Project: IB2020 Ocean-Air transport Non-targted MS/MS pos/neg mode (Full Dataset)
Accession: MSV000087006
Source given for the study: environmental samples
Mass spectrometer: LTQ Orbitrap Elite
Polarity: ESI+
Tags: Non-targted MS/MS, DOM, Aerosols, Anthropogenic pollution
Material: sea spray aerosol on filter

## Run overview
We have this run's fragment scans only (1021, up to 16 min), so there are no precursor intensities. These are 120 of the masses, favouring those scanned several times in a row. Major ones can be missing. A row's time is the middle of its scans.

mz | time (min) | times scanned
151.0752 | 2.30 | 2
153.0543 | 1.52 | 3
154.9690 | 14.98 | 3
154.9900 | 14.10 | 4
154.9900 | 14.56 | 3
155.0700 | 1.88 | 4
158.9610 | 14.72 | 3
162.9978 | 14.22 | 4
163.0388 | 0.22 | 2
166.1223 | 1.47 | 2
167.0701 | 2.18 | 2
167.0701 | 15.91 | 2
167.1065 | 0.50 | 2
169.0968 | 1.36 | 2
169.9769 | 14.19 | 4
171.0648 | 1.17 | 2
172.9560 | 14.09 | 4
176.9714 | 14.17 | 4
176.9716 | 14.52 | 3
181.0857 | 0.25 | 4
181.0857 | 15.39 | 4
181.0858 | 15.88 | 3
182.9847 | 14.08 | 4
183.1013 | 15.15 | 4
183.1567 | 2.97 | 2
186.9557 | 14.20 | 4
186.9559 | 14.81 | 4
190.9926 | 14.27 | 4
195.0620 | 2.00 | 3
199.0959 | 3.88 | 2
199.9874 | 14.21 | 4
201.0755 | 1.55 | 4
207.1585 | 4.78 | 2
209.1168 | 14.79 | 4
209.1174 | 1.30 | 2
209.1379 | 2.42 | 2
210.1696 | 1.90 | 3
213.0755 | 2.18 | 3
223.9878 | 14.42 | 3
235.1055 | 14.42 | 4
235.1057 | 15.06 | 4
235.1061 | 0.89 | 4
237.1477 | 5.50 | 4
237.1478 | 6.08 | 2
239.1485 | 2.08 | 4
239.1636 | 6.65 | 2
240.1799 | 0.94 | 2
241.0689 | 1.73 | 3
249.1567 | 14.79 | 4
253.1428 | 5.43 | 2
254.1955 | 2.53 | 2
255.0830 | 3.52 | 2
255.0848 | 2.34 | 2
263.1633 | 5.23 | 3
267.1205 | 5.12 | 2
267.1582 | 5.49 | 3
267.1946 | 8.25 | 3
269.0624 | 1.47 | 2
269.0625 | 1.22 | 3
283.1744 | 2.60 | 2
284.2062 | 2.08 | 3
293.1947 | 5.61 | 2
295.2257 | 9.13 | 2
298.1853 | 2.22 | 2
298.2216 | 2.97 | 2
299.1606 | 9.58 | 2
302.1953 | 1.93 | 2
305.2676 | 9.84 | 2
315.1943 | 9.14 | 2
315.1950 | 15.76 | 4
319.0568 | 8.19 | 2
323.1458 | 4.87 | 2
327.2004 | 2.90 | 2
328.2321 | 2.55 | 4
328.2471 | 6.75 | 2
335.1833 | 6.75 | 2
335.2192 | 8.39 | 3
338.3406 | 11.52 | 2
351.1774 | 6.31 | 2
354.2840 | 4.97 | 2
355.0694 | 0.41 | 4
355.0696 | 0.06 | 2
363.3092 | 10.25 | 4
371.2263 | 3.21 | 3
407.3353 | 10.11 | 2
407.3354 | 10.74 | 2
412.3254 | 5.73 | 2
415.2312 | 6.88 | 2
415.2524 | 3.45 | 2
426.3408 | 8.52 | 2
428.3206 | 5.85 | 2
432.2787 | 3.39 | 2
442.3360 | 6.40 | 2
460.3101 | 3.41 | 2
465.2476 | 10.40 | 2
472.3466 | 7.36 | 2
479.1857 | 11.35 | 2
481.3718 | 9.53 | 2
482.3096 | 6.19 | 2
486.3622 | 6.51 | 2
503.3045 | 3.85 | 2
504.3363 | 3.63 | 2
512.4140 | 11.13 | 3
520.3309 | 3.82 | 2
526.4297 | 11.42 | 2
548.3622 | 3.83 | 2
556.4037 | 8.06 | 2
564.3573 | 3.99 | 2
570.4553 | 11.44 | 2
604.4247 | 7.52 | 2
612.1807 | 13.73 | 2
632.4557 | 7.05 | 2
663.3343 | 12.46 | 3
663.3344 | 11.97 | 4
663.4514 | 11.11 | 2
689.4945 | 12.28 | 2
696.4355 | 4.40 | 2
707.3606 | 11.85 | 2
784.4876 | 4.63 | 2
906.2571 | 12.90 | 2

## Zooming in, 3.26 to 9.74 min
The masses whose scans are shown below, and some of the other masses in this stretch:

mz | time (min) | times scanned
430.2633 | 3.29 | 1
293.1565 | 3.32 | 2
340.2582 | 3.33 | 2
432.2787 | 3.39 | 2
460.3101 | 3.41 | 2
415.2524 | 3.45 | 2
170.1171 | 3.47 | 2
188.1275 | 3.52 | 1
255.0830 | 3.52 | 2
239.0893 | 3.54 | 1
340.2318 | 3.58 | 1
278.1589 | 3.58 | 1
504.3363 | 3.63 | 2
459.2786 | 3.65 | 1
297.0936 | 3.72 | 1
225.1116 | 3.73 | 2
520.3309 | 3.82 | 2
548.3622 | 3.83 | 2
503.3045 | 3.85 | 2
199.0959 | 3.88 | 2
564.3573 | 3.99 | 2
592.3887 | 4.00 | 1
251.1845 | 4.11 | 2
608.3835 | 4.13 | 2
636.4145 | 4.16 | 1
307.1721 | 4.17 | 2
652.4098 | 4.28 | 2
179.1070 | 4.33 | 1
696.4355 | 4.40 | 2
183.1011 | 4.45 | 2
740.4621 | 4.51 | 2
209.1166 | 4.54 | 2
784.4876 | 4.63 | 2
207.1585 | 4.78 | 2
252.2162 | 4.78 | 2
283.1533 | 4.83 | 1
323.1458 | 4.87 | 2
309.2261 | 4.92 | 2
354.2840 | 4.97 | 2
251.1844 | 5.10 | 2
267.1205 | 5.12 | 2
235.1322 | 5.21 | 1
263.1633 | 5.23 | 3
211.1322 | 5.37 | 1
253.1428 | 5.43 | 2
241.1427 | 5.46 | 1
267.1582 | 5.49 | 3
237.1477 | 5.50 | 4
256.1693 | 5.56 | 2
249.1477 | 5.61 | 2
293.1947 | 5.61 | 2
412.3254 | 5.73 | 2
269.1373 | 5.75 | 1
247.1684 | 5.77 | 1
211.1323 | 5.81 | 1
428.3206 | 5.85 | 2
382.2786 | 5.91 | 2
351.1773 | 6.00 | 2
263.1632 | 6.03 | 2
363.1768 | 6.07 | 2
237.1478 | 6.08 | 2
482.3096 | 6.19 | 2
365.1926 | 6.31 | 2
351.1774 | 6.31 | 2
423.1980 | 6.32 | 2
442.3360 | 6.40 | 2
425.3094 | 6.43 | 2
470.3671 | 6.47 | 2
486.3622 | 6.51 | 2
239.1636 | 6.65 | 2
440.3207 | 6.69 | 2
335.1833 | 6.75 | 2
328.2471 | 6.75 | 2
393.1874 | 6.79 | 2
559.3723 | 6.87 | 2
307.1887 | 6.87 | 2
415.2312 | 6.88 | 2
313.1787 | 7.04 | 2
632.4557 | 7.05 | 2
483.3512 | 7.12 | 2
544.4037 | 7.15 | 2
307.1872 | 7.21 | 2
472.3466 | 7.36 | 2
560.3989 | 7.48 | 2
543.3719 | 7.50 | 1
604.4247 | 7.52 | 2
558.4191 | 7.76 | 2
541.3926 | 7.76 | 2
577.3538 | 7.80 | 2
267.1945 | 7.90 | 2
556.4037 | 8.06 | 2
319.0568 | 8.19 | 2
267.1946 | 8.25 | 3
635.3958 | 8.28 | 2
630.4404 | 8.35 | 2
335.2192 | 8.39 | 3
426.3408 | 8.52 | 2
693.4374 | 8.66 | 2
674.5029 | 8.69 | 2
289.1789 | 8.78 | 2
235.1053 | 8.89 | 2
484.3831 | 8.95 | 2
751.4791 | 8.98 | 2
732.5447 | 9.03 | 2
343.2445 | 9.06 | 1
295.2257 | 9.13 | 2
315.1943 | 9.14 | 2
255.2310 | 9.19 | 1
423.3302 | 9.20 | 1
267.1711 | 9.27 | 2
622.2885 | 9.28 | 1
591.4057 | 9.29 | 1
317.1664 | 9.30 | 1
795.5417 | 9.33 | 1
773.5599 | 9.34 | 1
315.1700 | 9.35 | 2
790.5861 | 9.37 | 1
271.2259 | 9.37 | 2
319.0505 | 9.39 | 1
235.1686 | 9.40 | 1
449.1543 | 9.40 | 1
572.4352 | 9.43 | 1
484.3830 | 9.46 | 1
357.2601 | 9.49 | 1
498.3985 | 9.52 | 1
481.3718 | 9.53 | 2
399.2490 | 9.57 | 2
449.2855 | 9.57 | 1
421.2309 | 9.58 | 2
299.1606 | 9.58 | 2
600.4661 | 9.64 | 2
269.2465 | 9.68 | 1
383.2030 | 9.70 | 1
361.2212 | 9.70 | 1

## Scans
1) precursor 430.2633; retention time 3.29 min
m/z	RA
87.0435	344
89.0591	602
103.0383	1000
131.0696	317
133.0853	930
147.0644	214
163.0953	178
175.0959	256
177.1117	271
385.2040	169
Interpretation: Tentatively CCOC(=O)COCCOCCOCCOCCOCCOCCOCCO (C18H36O10, [M+NH4]+). Confidence 0.67. Likely class: Carboxylic acids and derivatives.
Structure candidates for C18H36O10 [M+NH4]+, most likely first: CCOC(=O)COCCOCCOCCOCCOCCOCCOCCO: 67%; COC(=O)CCOCCOCCOCCOCCOCCOCCOCCO: 5%; other: 28%
Peak assignments: 177.1117 C8H17O4+; 175.0959 C8H15O4+; 163.0953 C7H15O4+; 147.0644 C6H11O4+; 133.0853 C6H13O3+; 131.0696 C6H11O3+; 103.0383 C4H7O3+; 89.0591 C4H9O2+; 87.0435 C4H7O2+

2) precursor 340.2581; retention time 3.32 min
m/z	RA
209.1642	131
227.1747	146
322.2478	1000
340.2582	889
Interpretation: [M+H]+ of C18H33N3O3, probably O=C1CCCCCNC(=O)CCCCCNC(=O)CCCCCN1. Confidence 0.75. Likely class: Lactams.
Structure candidates for C18H33N3O3 [M+H]+, most likely first: O=C1CCCCCNC(=O)CCCCCNC(=O)CCCCCN1: 75%; other: 25%
Peak assignments: 340.2582 C18H34N3O3+ precursor; 322.2478 C18H32N3O2+ (H2O lost); 227.1747 C12H23N2O2+; 209.1642 C12H21N2O+

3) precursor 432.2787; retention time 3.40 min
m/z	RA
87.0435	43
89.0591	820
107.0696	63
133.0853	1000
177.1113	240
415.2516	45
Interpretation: [M+NH4]+ of C18H38O10, probably Nonaethylene glycol, OCCOCCOCCOCCOCCOCCOCCOCCOCCO. Confidence 0.88. Likely class: Organooxygen compounds.
Structure candidates for C18H38O10 [M+NH4]+, most likely first: Nonaethylene glycol, OCCOCCOCCOCCOCCOCCOCCOCCOCCO: 88%; other: 12%
Peak assignments: 415.2516 C18H39O10+ (NH3 lost); 177.1113 C8H17O4+ (piece *CCOCCOCCOCCO); 133.0853 C6H13O3+ (piece *CCOCCOCCO); 107.0696 C4H11O3+ (piece *OCCOCCO); 89.0591 C4H9O2+ (piece *CCOCCO); 87.0435 C4H7O2+

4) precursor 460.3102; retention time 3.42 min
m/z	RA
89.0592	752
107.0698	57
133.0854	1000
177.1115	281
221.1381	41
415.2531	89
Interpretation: Tentatively PEG-10EO, CCOCCOCCOCCOCCOCCOCCOCCOCCOCCO (C20H42O10, [M+NH4]+). Confidence 0.54. Likely class: Organooxygen compounds.
Structure candidates for C20H42O10 [M+NH4]+, most likely first: PEG-10EO, CCOCCOCCOCCOCCOCCOCCOCCOCCOCCO: 54%; other: 46%
Peak assignments: 415.2531 C18H39O10+ (C2H7N lost); 221.1381 C10H21O5+; 177.1115 C8H17O4+; 133.0854 C6H13O3+; 107.0698 C4H11O3+; 89.0592 C4H9O2+

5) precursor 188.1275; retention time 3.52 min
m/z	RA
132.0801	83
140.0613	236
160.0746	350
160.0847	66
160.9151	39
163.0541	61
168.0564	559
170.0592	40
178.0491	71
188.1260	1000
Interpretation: The ion is C9H18NO3+. A better scan would help confirm this.

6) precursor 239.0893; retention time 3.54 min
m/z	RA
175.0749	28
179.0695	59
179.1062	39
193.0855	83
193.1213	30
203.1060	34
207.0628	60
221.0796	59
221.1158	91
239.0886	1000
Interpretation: Ion formula probably C10H16NaO5+.

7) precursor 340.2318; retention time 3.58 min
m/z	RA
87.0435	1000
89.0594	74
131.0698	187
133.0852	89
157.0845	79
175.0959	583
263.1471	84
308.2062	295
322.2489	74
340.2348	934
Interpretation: Mass differences fit CH4O to 308.2062. Ranked ion formulas (unconfirmed): C15H34NO7+ 0.55. Under C15H34NO7+: fragments: 308.2062 C14H30NO6+, 263.1471 C12H23O6+, 175.0959 C8H15O4+, 157.0845 C8H13O3+, 133.0852 C6H13O3+, 131.0698 C6H11O3+, 89.0594 C4H9O2+, 87.0435 C4H7O2+.

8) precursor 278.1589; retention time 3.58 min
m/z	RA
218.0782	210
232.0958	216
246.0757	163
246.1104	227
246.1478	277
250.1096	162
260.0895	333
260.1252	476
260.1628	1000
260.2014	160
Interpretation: Ion formula probably C12H24NO6+. Another ion of the same compound would help confirm this.

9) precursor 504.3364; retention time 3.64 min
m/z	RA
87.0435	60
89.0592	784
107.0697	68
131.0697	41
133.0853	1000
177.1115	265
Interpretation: Tentatively CCOCCOCCOCCOCCOCCOCCOCCOCCOCCOCCO (C22H46O11, [M+NH4]+). Confidence 0.64. Likely class: Organooxygen compounds.
Structure candidates for C22H46O11 [M+NH4]+, most likely first: CCOCCOCCOCCOCCOCCOCCOCCOCCOCCOCCO: 64%; OCCOCCOCCOCCOCCCCOCCOCCOCCOCCOCCO: 3%; other: 33%
Peak assignments: 177.1115 C8H17O4+; 133.0853 C6H13O3+; 131.0697 C6H11O3+; 107.0697 C4H11O3+; 89.0592 C4H9O2+; 87.0435 C4H7O2+

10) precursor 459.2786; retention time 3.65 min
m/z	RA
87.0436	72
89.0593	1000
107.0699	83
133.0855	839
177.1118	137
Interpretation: [M+H]+ of C20H42O11, probably decaethylene glycol, OCCOCCOCCOCCOCCOCCOCCOCCOCCOCCO. Confidence 0.72. Likely class: Organooxygen compounds.
Structure candidates for C20H42O11 [M+H]+, most likely first: decaethylene glycol, OCCOCCOCCOCCOCCOCCOCCOCCOCCOCCO: 72%; other: 28%
Peak assignments: 177.1118 C8H17O4+ (piece *CCOCCOCCOCCO); 133.0855 C6H13O3+ (piece *CCOCCOCCO); 107.0699 C4H11O3+ (piece *OCCOCCO); 89.0593 C4H9O2+ (piece *CCOCCO); 87.0436 C4H7O2+

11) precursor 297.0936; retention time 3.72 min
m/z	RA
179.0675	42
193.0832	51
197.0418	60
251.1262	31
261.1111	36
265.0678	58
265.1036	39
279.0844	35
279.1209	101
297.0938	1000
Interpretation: Likely formula C12H18O7 ([M+Na]+, ion C12H18NaO7+). Confidence 0.86.
Peak assignments: 297.0938 C12H18NaO7+ precursor; 265.0678 C11H14NaO6+ (CH4O lost); 197.0418 C7H10NaO5+; 193.0832 C9H14NaO3+; 179.0675 C8H12NaO3+

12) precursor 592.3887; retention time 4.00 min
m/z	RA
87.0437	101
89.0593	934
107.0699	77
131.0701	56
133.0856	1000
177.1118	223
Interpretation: Likely formula C26H54O13 ([M+NH4]+, ion C26H58NO13+). Confidence 0.77. Likely class: Organooxygen compounds.
Structure candidates for C26H54O13 [M+NH4]+, most likely first: CCOCCOCCOCCOCCOCCOCCOCCOCCOCCOCCOCCOCCO: 43%; OCCOCCOCCOCCOCCOCCCCOCCOCCOCCOCCOCCOCCO: 5%; other: 52%
Peak assignments: 177.1118 C8H17O4+; 133.0856 C6H13O3+; 131.0701 C6H11O3+; 107.0699 C4H11O3+; 89.0593 C4H9O2+; 87.0437 C4H7O2+

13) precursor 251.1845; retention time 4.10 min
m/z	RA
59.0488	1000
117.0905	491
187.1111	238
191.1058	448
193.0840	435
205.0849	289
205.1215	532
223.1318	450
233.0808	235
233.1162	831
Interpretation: Likely formula C12H26O5 ([M+H]+, ion C12H27O5+).

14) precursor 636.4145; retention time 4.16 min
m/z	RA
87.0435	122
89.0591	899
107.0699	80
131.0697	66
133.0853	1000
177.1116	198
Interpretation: Likely formula C28H58O14 ([M+NH4]+, ion C28H62NO14+). Confidence 0.93. Likely class: Organooxygen compounds.
Structure candidates for C28H58O14 [M+NH4]+, most likely first: CCOCCOCCOCCOCCOCCOCCOCCOCCOCCOCCOCCOCCOCCO: 19%; OCCOCCOCCOCCOCCOCCOCCCCOCCOCCOCCOCCOCCOCCO (in silico): 13%; other: 68%
Peak assignments: 177.1116 C8H17O4+; 133.0853 C6H13O3+; 131.0697 C6H11O3+; 107.0699 C4H11O3+; 89.0591 C4H9O2+; 87.0435 C4H7O2+

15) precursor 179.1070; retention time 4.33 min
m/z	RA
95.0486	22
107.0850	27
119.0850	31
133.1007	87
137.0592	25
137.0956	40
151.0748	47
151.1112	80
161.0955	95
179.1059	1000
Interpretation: Mass differences fit H2O to 161.0955, CO to 151.1112, C2H4 to 151.0748, CH2O2 to 133.1007. Low-mass fragments fit 151.1112 C10H15O+, 151.0748 C9H11O2+, 137.0956 C9H13O+, 137.0592 C8H9O2+, 133.1007 C10H13+, 119.0850 C9H11+, 107.0850 C8H11+, 95.0486 C6H7O+.

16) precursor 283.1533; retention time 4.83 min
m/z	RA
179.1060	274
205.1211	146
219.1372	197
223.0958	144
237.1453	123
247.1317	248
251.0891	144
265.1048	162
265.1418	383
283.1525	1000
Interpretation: Likely formula C15H22O5 ([M+H]+, ion C15H23O5+). Confidence 0.76.
Structure candidates for C15H22O5 [M+H]+, most likely first: artemisinin, CC1CCC2C(C)C(=O)OC3OC4(C)CCC1C32OO4: 14%; CCC1C(=O)OC2OC3(C)CCC4CCCC1C42OO3: 4%; 3,4-dimethyl-5-carboxypropyl-2-furanpentanoic acid, Cc1c(CCCCC(=O)O)oc(CCCC(=O)O)c1C: 4%; other: 78%
Peak assignments: 283.1525 C15H23O5+ precursor; 265.1418 C15H21O4+ (H2O lost); 247.1317 C15H19O3+ (2 H2O lost); 223.0958 C12H15O4+ (C3H8O lost); 219.1372 C14H19O2+ (CH2O2 + H2O lost); 205.1211 C13H17O2+ (C2H6O3 lost); 179.1060 C11H15O2+

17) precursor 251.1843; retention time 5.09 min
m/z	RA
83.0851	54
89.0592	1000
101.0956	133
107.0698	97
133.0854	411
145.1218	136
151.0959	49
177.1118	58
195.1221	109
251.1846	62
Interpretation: Tetraethyleneglycol monobutyl ether, C12H26O5, [M+H]+, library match (level 2). SMILES CCCCOCCOCCOCCOCCO.
Peak assignments: 251.1846 C12H27O5+ precursor; 195.1221 C8H19O5+ (piece *OCCOCCOCCOCCO); 177.1118 C8H17O4+ (piece *CCOCCOCCOCCO); 151.0959 C6H15O4+ (piece *OCCOCCOCCO); 145.1218 C8H17O2+ (piece *CCOCCOCCCC); 133.0854 C6H13O3+ (piece *CCOCCOCCO); 107.0698 C4H11O3+ (piece *OCCOCCO); 101.0956 C6H13O+ (piece *CCOCCCC); 89.0592 C4H9O2+ (piece *CCOCCO); 83.0851 C6H11+

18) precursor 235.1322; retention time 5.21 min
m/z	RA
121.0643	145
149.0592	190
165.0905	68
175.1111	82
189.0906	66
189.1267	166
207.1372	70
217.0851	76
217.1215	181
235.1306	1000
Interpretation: The ion is C14H19O3+. Confidence 1.00.
Peak assignments: 235.1306 C14H19O3+ precursor; 217.1215 C14H17O2+ (H2O lost); 207.1372 C13H19O2+ (CO lost); 189.1267 C13H17O+ (CH2O2 lost); 189.0906 C12H13O2+ (C2H6O lost); 175.1111 C12H15O+ (C2H4O2 lost); 165.0905 C10H13O2+ (C4H6O lost); 149.0592 C9H9O2+ (C5H10O lost); 121.0643 C8H9O+

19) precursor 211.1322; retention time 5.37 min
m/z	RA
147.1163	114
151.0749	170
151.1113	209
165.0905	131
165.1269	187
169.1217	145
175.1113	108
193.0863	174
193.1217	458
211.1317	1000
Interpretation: The ion is C12H19O3+. Confidence 1.00.
Peak assignments: 211.1317 C12H19O3+ precursor; 193.1217 C12H17O2+ (H2O lost); 175.1113 C12H15O+ (2 H2O lost); 169.1217 C10H17O2+ (C2H2O lost); 165.1269 C11H17O+ (CH2O2 lost); 165.0905 C10H13O2+ (C2H6O lost); 151.1113 C10H15O+ (C2H4O2 lost); 151.0749 C9H11O2+ (C3H8O lost); 147.1163 C11H15+ (CH2O2 + H2O lost)

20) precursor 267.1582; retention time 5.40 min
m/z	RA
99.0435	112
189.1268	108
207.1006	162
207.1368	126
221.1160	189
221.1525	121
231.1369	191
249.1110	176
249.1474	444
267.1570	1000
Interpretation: The ion is C15H23O4+. Confidence 1.00.
Peak assignments: 267.1570 C15H23O4+ precursor; 249.1474 C15H21O3+ (H2O lost); 231.1369 C15H19O2+ (2 H2O lost); 221.1525 C14H21O2+ (CH2O2 lost); 221.1160 C13H17O3+ (C2H6O lost); 207.1368 C13H19O2+ (C2H4O2 lost); 207.1006 C12H15O3+ (C3H8O lost); 189.1268 C13H17O+ (C2H6O3 lost); 99.0435 C5H7O2+

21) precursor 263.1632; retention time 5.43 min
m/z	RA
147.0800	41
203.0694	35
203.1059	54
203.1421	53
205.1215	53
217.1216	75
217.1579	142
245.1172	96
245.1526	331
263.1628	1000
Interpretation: The ion is C16H23O3+. Confidence 1.00.
Peak assignments: 263.1628 C16H23O3+ precursor; 245.1526 C16H21O2+ (H2O lost); 217.1579 C15H21O+ (CH2O2 lost); 217.1216 C14H17O2+ (C2H6O lost); 205.1215 C13H17O2+ (C3H6O lost); 203.1421 C14H19O+ (C2H4O2 lost); 203.1059 C13H15O2+ (C3H8O lost); 147.0800 C10H11O+

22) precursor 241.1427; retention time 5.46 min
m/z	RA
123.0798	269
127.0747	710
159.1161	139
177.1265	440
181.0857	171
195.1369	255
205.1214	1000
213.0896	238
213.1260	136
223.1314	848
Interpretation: Likely formula C13H20O4 ([M+H]+, ion C13H21O4+). Confidence 0.80.
Peak assignments: 223.1314 C13H19O3+ (H2O lost); 205.1214 C13H17O2+ (2 H2O lost); 195.1369 C12H19O2+ (CH2O2 lost); 181.0857 C10H13O3+ (C3H8O lost); 177.1265 C12H17O+ (CH2O2 + H2O lost); 159.1161 C12H15+; 127.0747 C7H11O2+; 123.0798 C8H11O+

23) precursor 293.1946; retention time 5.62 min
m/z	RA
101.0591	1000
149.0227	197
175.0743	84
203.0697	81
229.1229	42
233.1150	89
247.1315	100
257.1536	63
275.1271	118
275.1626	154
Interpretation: The ion is C14H29O6+. Confidence 0.98.
Peak assignments: 101.0591 C5H9O2+

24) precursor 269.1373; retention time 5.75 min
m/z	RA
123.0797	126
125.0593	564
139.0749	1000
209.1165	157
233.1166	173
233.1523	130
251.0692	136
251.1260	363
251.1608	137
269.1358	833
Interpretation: The ion is C14H21O5+. Confidence 0.99.
Peak assignments: 269.1358 C14H21O5+ precursor; 251.1260 C14H19O4+ (H2O lost); 233.1166 C14H17O3+ (2 H2O lost); 209.1165 C12H17O3+ (C2H4O2 lost); 139.0749 C8H11O2+; 125.0593 C7H9O2+; 123.0797 C8H11O+

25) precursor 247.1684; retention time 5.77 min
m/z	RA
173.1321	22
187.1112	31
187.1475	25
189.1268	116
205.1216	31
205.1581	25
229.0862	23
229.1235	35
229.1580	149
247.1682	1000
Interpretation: The ion is C16H23O2+. Confidence 1.00.
Peak assignments: 247.1682 C16H23O2+ precursor; 229.1580 C16H21O+ (H2O lost); 205.1581 C14H21O+ (C2H2O lost); 205.1216 C13H17O2+ (C3H6 lost); 189.1268 C13H17O+ (C3H6O lost); 187.1475 C14H19+ (C2H4O2 lost); 187.1112 C13H15O+ (C3H8O lost); 173.1321 C13H17+ (C3H6O2 lost)

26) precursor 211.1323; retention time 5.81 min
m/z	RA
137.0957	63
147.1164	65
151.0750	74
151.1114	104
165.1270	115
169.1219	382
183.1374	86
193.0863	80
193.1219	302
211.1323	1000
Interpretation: The ion is C12H19O3+. Confidence 1.00.
Peak assignments: 211.1323 C12H19O3+ precursor; 193.1219 C12H17O2+ (H2O lost); 183.1374 C11H19O2+ (CO lost); 169.1219 C10H17O2+ (C2H2O lost); 165.1270 C11H17O+ (CH2O2 lost); 151.1114 C10H15O+ (C2H4O2 lost); 151.0750 C9H11O2+ (C3H8O lost); 147.1164 C11H15+ (CH2O2 + H2O lost); 137.0957 C9H13O+ (C3H6O2 lost)

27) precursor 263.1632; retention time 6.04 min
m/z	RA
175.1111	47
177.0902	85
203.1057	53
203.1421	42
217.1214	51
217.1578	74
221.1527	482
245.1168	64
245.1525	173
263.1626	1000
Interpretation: The ion is C16H23O3+. Confidence 0.99.
Peak assignments: 263.1626 C16H23O3+ precursor; 245.1525 C16H21O2+ (H2O lost); 221.1527 C14H21O2+ (C2H2O lost); 217.1578 C15H21O+ (CH2O2 lost); 217.1214 C14H17O2+ (C2H6O lost); 203.1421 C14H19O+ (C2H4O2 lost); 203.1057 C13H15O2+ (C3H8O lost); 177.0902 C11H13O2+ (C5H10O lost); 175.1111 C12H15O+ (C4H8O2 lost)

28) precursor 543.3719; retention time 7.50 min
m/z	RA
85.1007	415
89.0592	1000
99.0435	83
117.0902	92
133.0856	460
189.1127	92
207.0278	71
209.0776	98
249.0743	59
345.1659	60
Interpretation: Likely formula C26H54O11 ([M+H]+, ion C26H55O11+). Confidence 0.84. Likely class: Organooxygen compounds.
Structure candidates for C26H54O11 [M+H]+, most likely first: CCCCCCOCCOCCOCCOCCOCCOCCOCCOCCOCCOCCO: 38%; other: 62%
Peak assignments: 133.0856 C6H13O3+; 117.0902 C6H13O2+; 99.0435 C5H7O2+; 89.0592 C4H9O2+; 85.1007 C6H13+

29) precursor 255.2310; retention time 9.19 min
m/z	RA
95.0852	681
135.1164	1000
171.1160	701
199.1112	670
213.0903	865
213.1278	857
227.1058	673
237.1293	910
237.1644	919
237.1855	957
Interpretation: Ion formula probably C16H31O2+.

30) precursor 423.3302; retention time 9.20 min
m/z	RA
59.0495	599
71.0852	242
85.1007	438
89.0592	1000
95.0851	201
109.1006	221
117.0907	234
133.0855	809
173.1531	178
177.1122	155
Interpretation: [M+H]+ of C22H46O7; a weak lead is CCCCCCCCCCOCCOCCOCCOCCOCCOCCO or something close to it. Confidence 0.50. Likely class: Organooxygen compounds. A better scan would help confirm this.
Structure candidates for C22H46O7 [M+H]+, most likely first: CCCCCCCCCCOCCOCCOCCOCCOCCOCCO: 28%; other: 72%
Peak assignments: 177.1122 C8H17O4+; 173.1531 C10H21O2+; 133.0855 C6H13O3+; 117.0907 C6H13O2+; 109.1006 C8H13+; 95.0851 C7H11+; 89.0592 C4H9O2+; 85.1007 C6H13+; 71.0852 C5H11+; 59.0495 C3H7O+

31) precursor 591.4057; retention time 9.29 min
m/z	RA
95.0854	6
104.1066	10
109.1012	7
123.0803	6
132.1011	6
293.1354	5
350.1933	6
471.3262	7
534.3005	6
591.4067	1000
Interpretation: Likely formula C29H60O10 ([M+Na]+, ion C29H60NaO10+). Confidence 0.87. Likely class: Organooxygen compounds. Another ion of the same compound would help confirm this.
Peak assignments: 591.4067 C29H60NaO10+ precursor; 471.3262 C24H48NaO7+; 123.0803 C8H11O+; 109.1012 C8H13+; 95.0854 C7H11+

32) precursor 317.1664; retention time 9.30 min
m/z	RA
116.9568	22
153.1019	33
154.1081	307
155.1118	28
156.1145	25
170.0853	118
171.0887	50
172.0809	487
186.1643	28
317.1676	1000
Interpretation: Low-mass fragments fit 154.1081 C6H12N5+, 153.1019 C8H13N2O+.

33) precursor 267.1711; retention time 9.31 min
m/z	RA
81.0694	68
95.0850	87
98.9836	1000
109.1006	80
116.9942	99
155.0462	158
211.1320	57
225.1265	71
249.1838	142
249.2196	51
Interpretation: [M+H]+ of C12H27O4P, probably Tributyl phosphate, CCCCOP(=O)(OCCCC)OCCCC. Confidence 0.80. Likely class: Organic phosphoric acids and derivatives.
Structure candidates for C12H27O4P [M+H]+, most likely first: Tributyl phosphate, CCCCOP(=O)(OCCCC)OCCCC: 80%; other: 20%
Peak assignments: 155.0462 C4H12O4P+; 109.1006 C8H13+; 98.9836 H4O4P+; 95.0850 C7H11+; 81.0694 C6H9+

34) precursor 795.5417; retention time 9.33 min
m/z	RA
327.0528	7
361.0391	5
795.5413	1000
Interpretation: Tentatively CC(O)COC(C)COC(C)COC(C)COC(C)COC(C)COC(C)COC(C)COC(C)COC(C)COC(C)COC(C)COC(C)CO (C39H80O14, [M+Na]+). Confidence 0.70. Likely class: Organooxygen compounds. Another ion of the same compound would help confirm this.
Peak assignments: 795.5413 C39H80NaO14+ precursor; 327.0528 C8H16NaO12+

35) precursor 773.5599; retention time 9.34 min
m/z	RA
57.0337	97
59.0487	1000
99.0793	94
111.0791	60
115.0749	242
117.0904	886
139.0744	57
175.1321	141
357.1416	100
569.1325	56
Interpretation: Elutes with scan 34, and together they fit one molecule, C39H80O14, as [M+Na]+ there and [M+H]+ here. [M+H]+ of C39H80O14, probably CC(O)COC(C)COC(C)COC(C)COC(C)COC(C)COC(C)COC(C)COC(C)COC(C)COC(C)COC(C)COC(C)CO. Confidence 0.72. Likely class: Organooxygen compounds.
Structure candidates for C39H80O14 [M+H]+, most likely first: CC(O)COC(C)COC(C)COC(C)COC(C)COC(C)COC(C)COC(C)COC(C)COC(C)COC(C)COC(C)COC(C)CO: 72%; other: 28%
Peak assignments: 175.1321 C9H19O3+; 139.0744 C8H11O2+; 117.0904 C6H13O2+; 115.0749 C6H11O2+; 111.0791 C7H11O+; 99.0793 C6H11O+; 59.0487 C3H7O+; 57.0337 C3H5O+

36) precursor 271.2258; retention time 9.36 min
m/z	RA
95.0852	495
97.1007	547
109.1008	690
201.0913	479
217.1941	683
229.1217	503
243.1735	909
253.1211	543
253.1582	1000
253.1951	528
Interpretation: Ion formula probably C16H31O3+. A better scan would help confirm this.

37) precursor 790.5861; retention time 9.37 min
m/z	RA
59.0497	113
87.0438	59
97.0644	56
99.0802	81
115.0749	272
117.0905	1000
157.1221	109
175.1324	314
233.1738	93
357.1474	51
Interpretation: Appears at about the same time as scan 35, and together they fit one molecule, C39H80O14, as [M+H]+ there and [M+NH4]+ here. [M+NH4]+ of C39H80O14, probably CC(O)COC(C)COC(C)COC(C)COC(C)COC(C)COC(C)COC(C)COC(C)COC(C)COC(C)COC(C)COC(C)CO. Confidence 0.74. Likely class: Organooxygen compounds.
Structure candidates for C39H80O14 [M+NH4]+, most likely first: CC(O)COC(C)COC(C)COC(C)COC(C)COC(C)COC(C)COC(C)COC(C)COC(C)COC(C)COC(C)COC(C)CO: 74%; other: 26%
Peak assignments: 233.1738 C12H25O4+; 175.1324 C9H19O3+; 157.1221 C9H17O2+; 117.0905 C6H13O2+; 115.0749 C6H11O2+; 99.0802 C6H11O+; 97.0644 C6H9O+; 87.0438 C4H7O2+; 59.0497 C3H7O+

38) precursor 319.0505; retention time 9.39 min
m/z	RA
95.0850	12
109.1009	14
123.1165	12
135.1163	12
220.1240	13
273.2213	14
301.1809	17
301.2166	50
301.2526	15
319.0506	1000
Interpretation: Low-mass fragments fit 109.1009 C8H13+, 95.0850 C7H11+.

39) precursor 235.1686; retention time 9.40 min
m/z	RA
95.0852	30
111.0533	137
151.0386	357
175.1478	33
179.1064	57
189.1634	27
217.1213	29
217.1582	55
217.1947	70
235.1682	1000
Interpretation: Likely formula C15H22O2 ([M+H]+, ion C15H23O2+).

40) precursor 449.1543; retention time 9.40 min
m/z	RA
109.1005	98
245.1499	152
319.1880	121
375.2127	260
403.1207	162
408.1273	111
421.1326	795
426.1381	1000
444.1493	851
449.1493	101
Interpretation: Low-mass fragments fit 109.1005 C8H13+.

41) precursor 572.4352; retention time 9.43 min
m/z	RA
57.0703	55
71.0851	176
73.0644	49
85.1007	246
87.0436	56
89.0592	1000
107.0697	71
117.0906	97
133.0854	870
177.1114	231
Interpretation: [M+NH4]+ of C28H58O10; a weak lead is CCCCCCCCCCOCCOCCOCCOCCOCCOCCOCCOCCOCCO or something close to it. Confidence 0.53. Likely class: Organooxygen compounds.
Peak assignments: 177.1114 C8H17O4+; 133.0854 C6H13O3+; 117.0906 C6H13O2+; 107.0697 C4H11O3+; 89.0592 C4H9O2+; 87.0436 C4H7O2+; 85.1007 C6H13+; 73.0644 C4H9O+; 71.0851 C5H11+; 57.0703 C4H9+

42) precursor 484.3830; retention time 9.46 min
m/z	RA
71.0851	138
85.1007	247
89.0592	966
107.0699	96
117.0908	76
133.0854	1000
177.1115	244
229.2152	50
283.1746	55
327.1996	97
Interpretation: [M+NH4]+ of C24H50O8; a weak lead is CCCCCCCCCCOCCOCCOCCOCCOCCOCCOCCO or something close to it. Confidence 0.66. Likely class: Organooxygen compounds.
Peak assignments: 327.1996 C14H31O8+; 283.1746 C12H27O7+; 229.2152 C14H29O2+; 177.1115 C8H17O4+; 133.0854 C6H13O3+; 117.0908 C6H13O2+; 107.0699 C4H11O3+; 89.0592 C4H9O2+; 85.1007 C6H13+; 71.0851 C5H11+

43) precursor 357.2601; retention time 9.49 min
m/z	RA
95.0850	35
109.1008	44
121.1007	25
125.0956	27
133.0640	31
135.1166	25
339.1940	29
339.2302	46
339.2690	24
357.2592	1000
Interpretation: The ion is C18H38NaO5+. Confidence 0.96. Likely class: Organooxygen compounds. Another ion of the same compound would help confirm this.
Peak assignments: 357.2592 C18H38NaO5+ precursor; 135.1166 C10H15+; 125.0956 C8H13O+; 121.1007 C9H13+; 109.1008 C8H13+; 95.0850 C7H11+

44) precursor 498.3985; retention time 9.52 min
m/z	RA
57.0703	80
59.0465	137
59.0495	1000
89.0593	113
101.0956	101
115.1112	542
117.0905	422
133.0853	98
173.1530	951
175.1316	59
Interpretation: [M+NH4]+ of C25H52O8; a weak lead is CCCCOCC(C)OCC(C)OCC(C)OCC(C)OCC(C)OCC(C)OCC(C)O or something close to it. Confidence 0.51. Likely class: Organooxygen compounds.
Structure candidates for C25H52O8 [M+NH4]+, most likely first: CCCCOCC(C)OCC(C)OCC(C)OCC(C)OCC(C)OCC(C)OCC(C)O: 41%; CCCCOC(C)COC(C)COC(C)COC(C)COC(C)COC(C)COC(C)CO: 7%; CC(C)COC(C)COC(C)COC(C)COC(C)COC(C)COC(C)COC(C)CO: 5%; CCC(C)OCC(C)OCC(C)OCC(C)OCC(C)OCC(C)OCC(C)OCC(C)O: 3%; other: 44%
Peak assignments: 175.1316 C9H19O3+; 173.1530 C10H21O2+; 133.0853 C6H13O3+; 117.0905 C6H13O2+; 115.1112 C7H15O+; 101.0956 C6H13O+; 89.0593 C4H9O2+; 59.0495 C3H7O+; 57.0703 C4H9+

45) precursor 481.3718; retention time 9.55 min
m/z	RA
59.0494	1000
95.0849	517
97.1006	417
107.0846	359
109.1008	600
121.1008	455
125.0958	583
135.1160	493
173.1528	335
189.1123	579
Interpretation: Likely formula C25H52O8 ([M+H]+, ion C25H53O8+). Confidence 0.89. Likely class: Organooxygen compounds. A better scan would help confirm this.
Structure candidates for C25H52O8 [M+H]+, most likely first: CCCCOCC(C)OCC(C)OCC(C)OCC(C)OCC(C)OCC(C)OCC(C)O: 17%; CCCCOC(C)COC(C)COC(C)COC(C)COC(C)COC(C)COC(C)CO: 7%; CCC(C)OCC(C)OCC(C)OCC(C)OCC(C)OCC(C)OCC(C)OCC(C)O: 5%; CC(C)COC(C)COC(C)COC(C)COC(C)COC(C)COC(C)COC(C)CO: 4%; other: 67%
Peak assignments: 189.1123 C9H17O4+; 173.1528 C10H21O2+; 135.1160 C10H15+; 125.0958 C8H13O+; 121.1008 C9H13+; 109.1008 C8H13+; 107.0846 C8H11+; 97.1006 C7H13+; 95.0849 C7H11+; 59.0494 C3H7O+

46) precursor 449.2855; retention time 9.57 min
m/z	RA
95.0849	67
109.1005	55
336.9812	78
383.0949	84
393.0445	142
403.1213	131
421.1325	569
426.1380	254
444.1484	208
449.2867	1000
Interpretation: The ion is C24H42NaO6+. Another ion of the same compound would help confirm this. Some main peaks are unassigned, so the spectrum may be mixed.

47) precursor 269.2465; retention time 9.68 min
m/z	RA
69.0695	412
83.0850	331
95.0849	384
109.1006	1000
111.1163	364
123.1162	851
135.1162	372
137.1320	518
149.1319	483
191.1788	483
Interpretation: Likely formula C17H32O2 ([M+H]+, ion C17H33O2+). Confidence 0.81.
Structure candidates for C17H32O2 [M+H]+, most likely first: CC(O)CC1C(C)(O)CCC2C(C)(C)CCCC21C: 12%; CC1CC(C)(C)C2CCC(C)(O)C(CCO)C2(C)C1: 3%; other: 85%
Peak assignments: 191.1788 C14H23+; 137.1320 C10H17+; 135.1162 C10H15+; 123.1162 C9H15+; 111.1163 C8H15+; 109.1006 C8H13+; 95.0849 C7H11+; 83.0850 C6H11+; 69.0695 C5H9+

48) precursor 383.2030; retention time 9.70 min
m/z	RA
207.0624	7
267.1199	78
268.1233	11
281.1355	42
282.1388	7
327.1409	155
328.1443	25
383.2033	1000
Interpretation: [M+Na]+ of C18H32O7, probably Tributyl citrate, CCCCOC(=O)CC(O)(CC(=O)OCCCC)C(=O)OCCCC. Confidence 0.86. Likely class: Carboxylic acids and derivatives.
Structure candidates for C18H32O7 [M+Na]+, most likely first: Tributyl citrate, CCCCOC(=O)CC(O)(CC(=O)OCCCC)C(=O)OCCCC: 86%; tris(2-methylpropyl) 2-hydroxypropane-1,2,3-tricarboxylate, CC(C)COC(=O)CC(O)(CC(=O)OCC(C)C)C(=O)OCC(C)C: 6%; other: 8%
Peak assignments: 383.2033 C18H32NaO7+ precursor; 327.1409 C14H24NaO7+ (C4H8 lost); 281.1355 C13H22NaO5+; 267.1199 C12H20NaO5+; 207.0624 C9H12NaO4+

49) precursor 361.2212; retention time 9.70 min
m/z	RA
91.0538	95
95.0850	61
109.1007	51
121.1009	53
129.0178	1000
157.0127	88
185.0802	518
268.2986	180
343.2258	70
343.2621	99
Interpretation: Elutes with scan 48, and together they fit one molecule, C18H32O7, as [M+Na]+ there and [M+H]+ here. Likely Tributyl citrate, CCCCOC(=O)CC(O)(CC(=O)OCCCC)C(=O)OCCCC or a close isomer (C18H32O7, [M+H]+). Confidence 0.82. Likely class: Carboxylic acids and derivatives.
Structure candidates for C18H32O7 [M+H]+, most likely first: Tributyl citrate, CCCCOC(=O)CC(O)(CC(=O)OCCCC)C(=O)OCCCC: 45%; tris(2-methylpropyl) 2-hydroxypropane-1,2,3-tricarboxylate, CC(C)COC(=O)CC(O)(CC(=O)OCC(C)C)C(=O)OCC(C)C: 11%; 5-hexoxy-3-hexoxycarbonyl-3-hydroxy-5-oxopentanoic acid, CCCCCCOC(=O)CC(O)(CC(=O)O)C(=O)OCCCCCC: 7%; CCCCCCOC(=O)CC(O)(CC(=O)OCCCCCC)C(=O)O: 6%; tributyl 1-hydroxypropane-1,2,3-tricarboxylate, CCCCOC(=O)CC(C(=O)OCCCC)C(O)C(=O)OCCCC: 5%; other: 26%
Peak assignments: 185.0802 C9H13O4+; 157.0127 C6H5O5+; 129.0178 C5H5O4+; 121.1009 C9H13+; 109.1007 C8H13+; 95.0850 C7H11+; 91.0538 C7H7+

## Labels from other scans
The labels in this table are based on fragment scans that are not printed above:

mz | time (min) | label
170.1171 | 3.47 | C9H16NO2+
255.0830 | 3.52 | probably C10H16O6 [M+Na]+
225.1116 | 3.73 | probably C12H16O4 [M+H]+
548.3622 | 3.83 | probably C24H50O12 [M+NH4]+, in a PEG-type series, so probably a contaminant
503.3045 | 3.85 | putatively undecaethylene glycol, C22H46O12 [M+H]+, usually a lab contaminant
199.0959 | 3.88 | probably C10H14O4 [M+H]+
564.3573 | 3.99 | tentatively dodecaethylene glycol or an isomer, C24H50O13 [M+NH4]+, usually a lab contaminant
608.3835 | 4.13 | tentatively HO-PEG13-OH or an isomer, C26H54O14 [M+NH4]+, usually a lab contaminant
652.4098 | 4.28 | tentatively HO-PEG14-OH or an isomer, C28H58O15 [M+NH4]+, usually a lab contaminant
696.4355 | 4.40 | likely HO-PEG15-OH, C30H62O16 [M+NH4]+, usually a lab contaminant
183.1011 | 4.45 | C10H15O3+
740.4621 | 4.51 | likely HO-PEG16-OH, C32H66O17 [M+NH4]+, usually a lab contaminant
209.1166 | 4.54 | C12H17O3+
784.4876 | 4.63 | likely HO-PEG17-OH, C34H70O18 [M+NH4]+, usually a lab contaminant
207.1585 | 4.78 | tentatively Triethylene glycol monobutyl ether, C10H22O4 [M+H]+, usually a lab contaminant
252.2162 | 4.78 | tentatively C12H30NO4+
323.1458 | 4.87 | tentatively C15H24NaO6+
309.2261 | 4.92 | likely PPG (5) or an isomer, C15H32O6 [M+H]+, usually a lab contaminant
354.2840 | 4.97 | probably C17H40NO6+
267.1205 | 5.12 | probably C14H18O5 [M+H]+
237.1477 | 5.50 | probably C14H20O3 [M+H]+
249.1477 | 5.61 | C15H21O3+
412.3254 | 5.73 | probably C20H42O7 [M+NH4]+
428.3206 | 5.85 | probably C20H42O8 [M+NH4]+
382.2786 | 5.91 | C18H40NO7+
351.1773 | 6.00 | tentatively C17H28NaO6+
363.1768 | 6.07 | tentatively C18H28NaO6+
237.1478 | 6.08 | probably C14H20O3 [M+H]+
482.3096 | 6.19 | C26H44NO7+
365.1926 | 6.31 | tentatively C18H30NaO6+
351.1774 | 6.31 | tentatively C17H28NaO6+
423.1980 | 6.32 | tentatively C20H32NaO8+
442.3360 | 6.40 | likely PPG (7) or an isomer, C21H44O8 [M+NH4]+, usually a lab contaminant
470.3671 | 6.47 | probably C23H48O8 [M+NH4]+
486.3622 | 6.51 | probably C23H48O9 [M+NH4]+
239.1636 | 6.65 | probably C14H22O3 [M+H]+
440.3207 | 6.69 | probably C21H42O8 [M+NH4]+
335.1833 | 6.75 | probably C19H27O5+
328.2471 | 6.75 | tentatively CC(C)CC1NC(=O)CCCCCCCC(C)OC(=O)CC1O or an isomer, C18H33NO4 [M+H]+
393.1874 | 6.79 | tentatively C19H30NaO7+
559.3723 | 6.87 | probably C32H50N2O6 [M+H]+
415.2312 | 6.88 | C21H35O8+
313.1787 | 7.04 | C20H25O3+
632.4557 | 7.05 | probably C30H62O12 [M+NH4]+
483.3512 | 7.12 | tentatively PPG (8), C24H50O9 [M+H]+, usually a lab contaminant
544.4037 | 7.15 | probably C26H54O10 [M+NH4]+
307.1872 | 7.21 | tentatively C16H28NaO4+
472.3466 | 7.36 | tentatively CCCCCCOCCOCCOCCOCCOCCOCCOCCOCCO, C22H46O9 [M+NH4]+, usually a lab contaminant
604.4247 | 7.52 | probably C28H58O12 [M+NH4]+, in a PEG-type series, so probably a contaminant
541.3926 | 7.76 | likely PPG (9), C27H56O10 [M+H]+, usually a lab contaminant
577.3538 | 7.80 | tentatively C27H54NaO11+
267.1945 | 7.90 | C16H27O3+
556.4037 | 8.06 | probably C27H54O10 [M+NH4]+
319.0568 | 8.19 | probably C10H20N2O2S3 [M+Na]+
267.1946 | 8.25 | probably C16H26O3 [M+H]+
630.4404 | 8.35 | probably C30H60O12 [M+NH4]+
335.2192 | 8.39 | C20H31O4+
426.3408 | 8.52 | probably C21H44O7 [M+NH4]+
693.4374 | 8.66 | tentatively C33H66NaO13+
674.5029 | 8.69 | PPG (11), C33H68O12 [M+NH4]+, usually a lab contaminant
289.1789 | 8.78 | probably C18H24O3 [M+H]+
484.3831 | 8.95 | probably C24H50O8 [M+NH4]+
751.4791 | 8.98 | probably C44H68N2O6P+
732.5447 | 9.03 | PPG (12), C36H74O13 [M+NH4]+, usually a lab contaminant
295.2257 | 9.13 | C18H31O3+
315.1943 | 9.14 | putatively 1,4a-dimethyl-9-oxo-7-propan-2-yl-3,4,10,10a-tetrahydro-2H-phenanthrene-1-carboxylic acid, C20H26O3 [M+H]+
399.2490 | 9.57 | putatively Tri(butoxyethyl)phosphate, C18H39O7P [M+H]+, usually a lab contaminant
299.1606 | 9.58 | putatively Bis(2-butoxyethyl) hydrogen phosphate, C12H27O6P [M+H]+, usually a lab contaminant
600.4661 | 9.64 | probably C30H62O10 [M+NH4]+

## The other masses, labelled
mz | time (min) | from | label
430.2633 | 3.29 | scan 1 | tentatively CCOC(=O)COCCOCCOCCOCCOCCOCCOCCO, C18H36O10 [M+NH4]+, usually a lab contaminant
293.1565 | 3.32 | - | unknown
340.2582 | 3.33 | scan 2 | likely O=C1CCCCCNC(=O)CCCCCNC(=O)CCCCCN1, C18H33N3O3 [M+H]+, usually a lab contaminant
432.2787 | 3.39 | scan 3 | likely Nonaethylene glycol, C18H38O10 [M+NH4]+, usually a lab contaminant
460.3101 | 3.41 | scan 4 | tentatively PEG-10EO, C20H42O10 [M+NH4]+, usually a lab contaminant
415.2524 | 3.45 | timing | probably [M+H]+ of the molecule that gives 432.2787 (likely Nonaethylene glycol), usually a lab contaminant
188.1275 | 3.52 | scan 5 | probably C9H18NO3+
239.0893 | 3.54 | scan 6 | tentatively C10H16NaO5+
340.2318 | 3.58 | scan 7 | unknown
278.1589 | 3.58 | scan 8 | tentatively C12H24NO6+
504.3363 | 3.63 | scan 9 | tentatively CCOCCOCCOCCOCCOCCOCCOCCOCCOCCOCCO, C22H46O11 [M+NH4]+, usually a lab contaminant
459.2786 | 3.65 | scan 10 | likely decaethylene glycol, C20H42O11 [M+H]+, usually a lab contaminant
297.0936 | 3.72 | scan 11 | probably C12H18O7 [M+Na]+
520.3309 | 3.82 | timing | probably [M+NH4]+ of the molecule that gives 503.3045 (putatively undecaethylene glycol), usually a lab contaminant
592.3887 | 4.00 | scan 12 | probably C26H54O13 [M+NH4]+, in a PEG-type series, so probably a contaminant
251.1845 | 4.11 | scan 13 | probably C12H26O5 [M+H]+
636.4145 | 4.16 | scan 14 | probably C28H58O14 [M+NH4]+, in a PEG-type series, so probably a contaminant
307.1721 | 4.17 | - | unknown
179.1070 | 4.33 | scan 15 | unknown
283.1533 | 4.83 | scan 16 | probably C15H22O5 [M+H]+
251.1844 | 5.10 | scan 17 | putatively Tetraethyleneglycol monobutyl ether, C12H26O5 [M+H]+, usually a lab contaminant
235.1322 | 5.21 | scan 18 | C14H19O3+
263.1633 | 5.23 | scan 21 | C16H23O3+
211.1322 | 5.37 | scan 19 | C12H19O3+
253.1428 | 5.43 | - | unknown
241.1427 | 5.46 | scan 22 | probably C13H20O4 [M+H]+
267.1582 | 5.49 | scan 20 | C15H23O4+
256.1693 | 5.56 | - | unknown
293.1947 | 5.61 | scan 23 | C14H29O6+
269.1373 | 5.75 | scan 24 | C14H21O5+
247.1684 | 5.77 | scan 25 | C16H23O2+
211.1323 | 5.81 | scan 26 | C12H19O3+
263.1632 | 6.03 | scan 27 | C16H23O3+
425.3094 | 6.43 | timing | probably [M+H]+ of the molecule that gives 442.3360 (likely PPG (7) or an isomer), usually a lab contaminant
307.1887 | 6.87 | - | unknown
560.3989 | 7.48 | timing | probably [M+NH4]+ of the molecule that gives 543.3719 (C26H54O11)
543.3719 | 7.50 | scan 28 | probably C26H54O11 [M+H]+
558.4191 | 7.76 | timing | probably [M+NH4]+ of the molecule that gives 541.3926 (likely PPG (9)), usually a lab contaminant
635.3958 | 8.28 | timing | probably [M+Na]+ of the molecule that gives 630.4404 (C30H60O12)
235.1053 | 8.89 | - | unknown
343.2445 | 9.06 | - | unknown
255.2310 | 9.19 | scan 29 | tentatively C16H31O2+
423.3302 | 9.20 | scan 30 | tentatively CCCCCCCCCCOCCOCCOCCOCCOCCOCCO or an isomer, C22H46O7 [M+H]+, usually a lab contaminant
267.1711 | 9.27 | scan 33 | likely Tributyl phosphate, C12H27O4P [M+H]+, usually a lab contaminant
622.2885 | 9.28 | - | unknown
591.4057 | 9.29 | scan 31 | probably C29H60O10 [M+Na]+
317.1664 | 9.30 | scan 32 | unknown
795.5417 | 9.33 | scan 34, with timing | probably [M+Na]+ of the molecule that gives 773.5599 (C39H80O14), usually a lab contaminant
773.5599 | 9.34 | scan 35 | likely CC(O)COC(C)COC(C)COC(C)COC(C)COC(C)COC(C)COC(C)COC(C)COC(C)COC(C)COC(C)COC(C)CO, C39H80O14 [M+H]+, usually a lab contaminant
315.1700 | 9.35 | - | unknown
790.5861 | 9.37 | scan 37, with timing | probably [M+NH4]+ of the molecule that gives 773.5599 (C39H80O14), usually a lab contaminant
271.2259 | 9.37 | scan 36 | tentatively C16H31O3+
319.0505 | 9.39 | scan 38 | unknown
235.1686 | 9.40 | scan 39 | probably C15H22O2 [M+H]+
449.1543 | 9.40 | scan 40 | unknown
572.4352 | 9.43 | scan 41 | tentatively CCCCCCCCCCOCCOCCOCCOCCOCCOCCOCCOCCOCCO or an isomer, C28H58O10 [M+NH4]+, usually a lab contaminant
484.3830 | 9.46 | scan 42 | tentatively CCCCCCCCCCOCCOCCOCCOCCOCCOCCOCCO or an isomer, C24H50O8 [M+NH4]+, usually a lab contaminant
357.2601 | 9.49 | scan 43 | probably C18H38NaO5+
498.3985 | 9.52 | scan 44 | tentatively CCCCOCC(C)OCC(C)OCC(C)OCC(C)OCC(C)OCC(C)OCC(C)O or an isomer, C25H52O8 [M+NH4]+, usually a lab contaminant
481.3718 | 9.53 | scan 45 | probably C25H52O8 [M+H]+
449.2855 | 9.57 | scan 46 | probably C24H42NaO6+ (the spectrum may be mixed)
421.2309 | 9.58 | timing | probably [M+Na]+ of the molecule that gives 399.2490 (putatively Tri(butoxyethyl)phosphate), usually a lab contaminant
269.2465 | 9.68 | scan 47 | probably C17H32O2 [M+H]+
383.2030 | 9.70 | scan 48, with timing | probably [M+Na]+ of the molecule that gives 361.2212 (likely Tributyl citrate or an isomer), usually a lab contaminant
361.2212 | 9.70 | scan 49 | likely Tributyl citrate or an isomer, C18H32O7 [M+H]+, usually a lab contaminant

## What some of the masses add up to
- At 3.39 min, 2 masses probably come from one molecule, likely Nonaethylene glycol (C18H38O10), usually a lab contaminant: 432.2787 [M+NH4]+ and 415.2524 [M+H]+.
- At 3.85 min, 2 masses probably come from one molecule, putatively undecaethylene glycol (C22H46O12), usually a lab contaminant: 503.3045 [M+H]+ and 520.3309 [M+NH4]+.
- At 6.40 min, 2 masses probably come from one molecule, likely PPG (7) or an isomer (C21H44O8), usually a lab contaminant: 442.3360 [M+NH4]+ and 425.3094 [M+H]+.
- At 7.50 min, 2 masses probably come from one molecule, C26H54O11: 543.3719 [M+H]+ and 560.3989 [M+NH4]+.
- At 7.76 min, 2 masses probably come from one molecule, likely PPG (9) (C27H56O10), usually a lab contaminant: 541.3926 [M+H]+ and 558.4191 [M+NH4]+.
- At 8.35 min, 2 masses probably come from one molecule, C30H60O12: 630.4404 [M+NH4]+ and 635.3958 [M+Na]+.
- At 9.34 min, 3 masses probably come from one molecule, likely CC(O)COC(C)COC(C)COC(C)COC(C)COC(C)COC(C)COC(C)COC(C)COC(C)COC(C)COC(C)COC(C)CO (C39H80O14), usually a lab contaminant: 773.5599 [M+H]+, 795.5417 [M+Na]+ and 790.5861 [M+NH4]+.
- At 9.57 min, 2 masses probably come from one molecule, putatively Tri(butoxyethyl)phosphate (C18H39O7P), usually a lab contaminant: 399.2490 [M+H]+ and 421.2309 [M+Na]+.
- At 9.70 min, 2 masses probably come from one molecule, likely Tributyl citrate or an isomer (C18H32O7), usually a lab contaminant: 361.2212 [M+H]+ and 383.2030 [M+Na]+.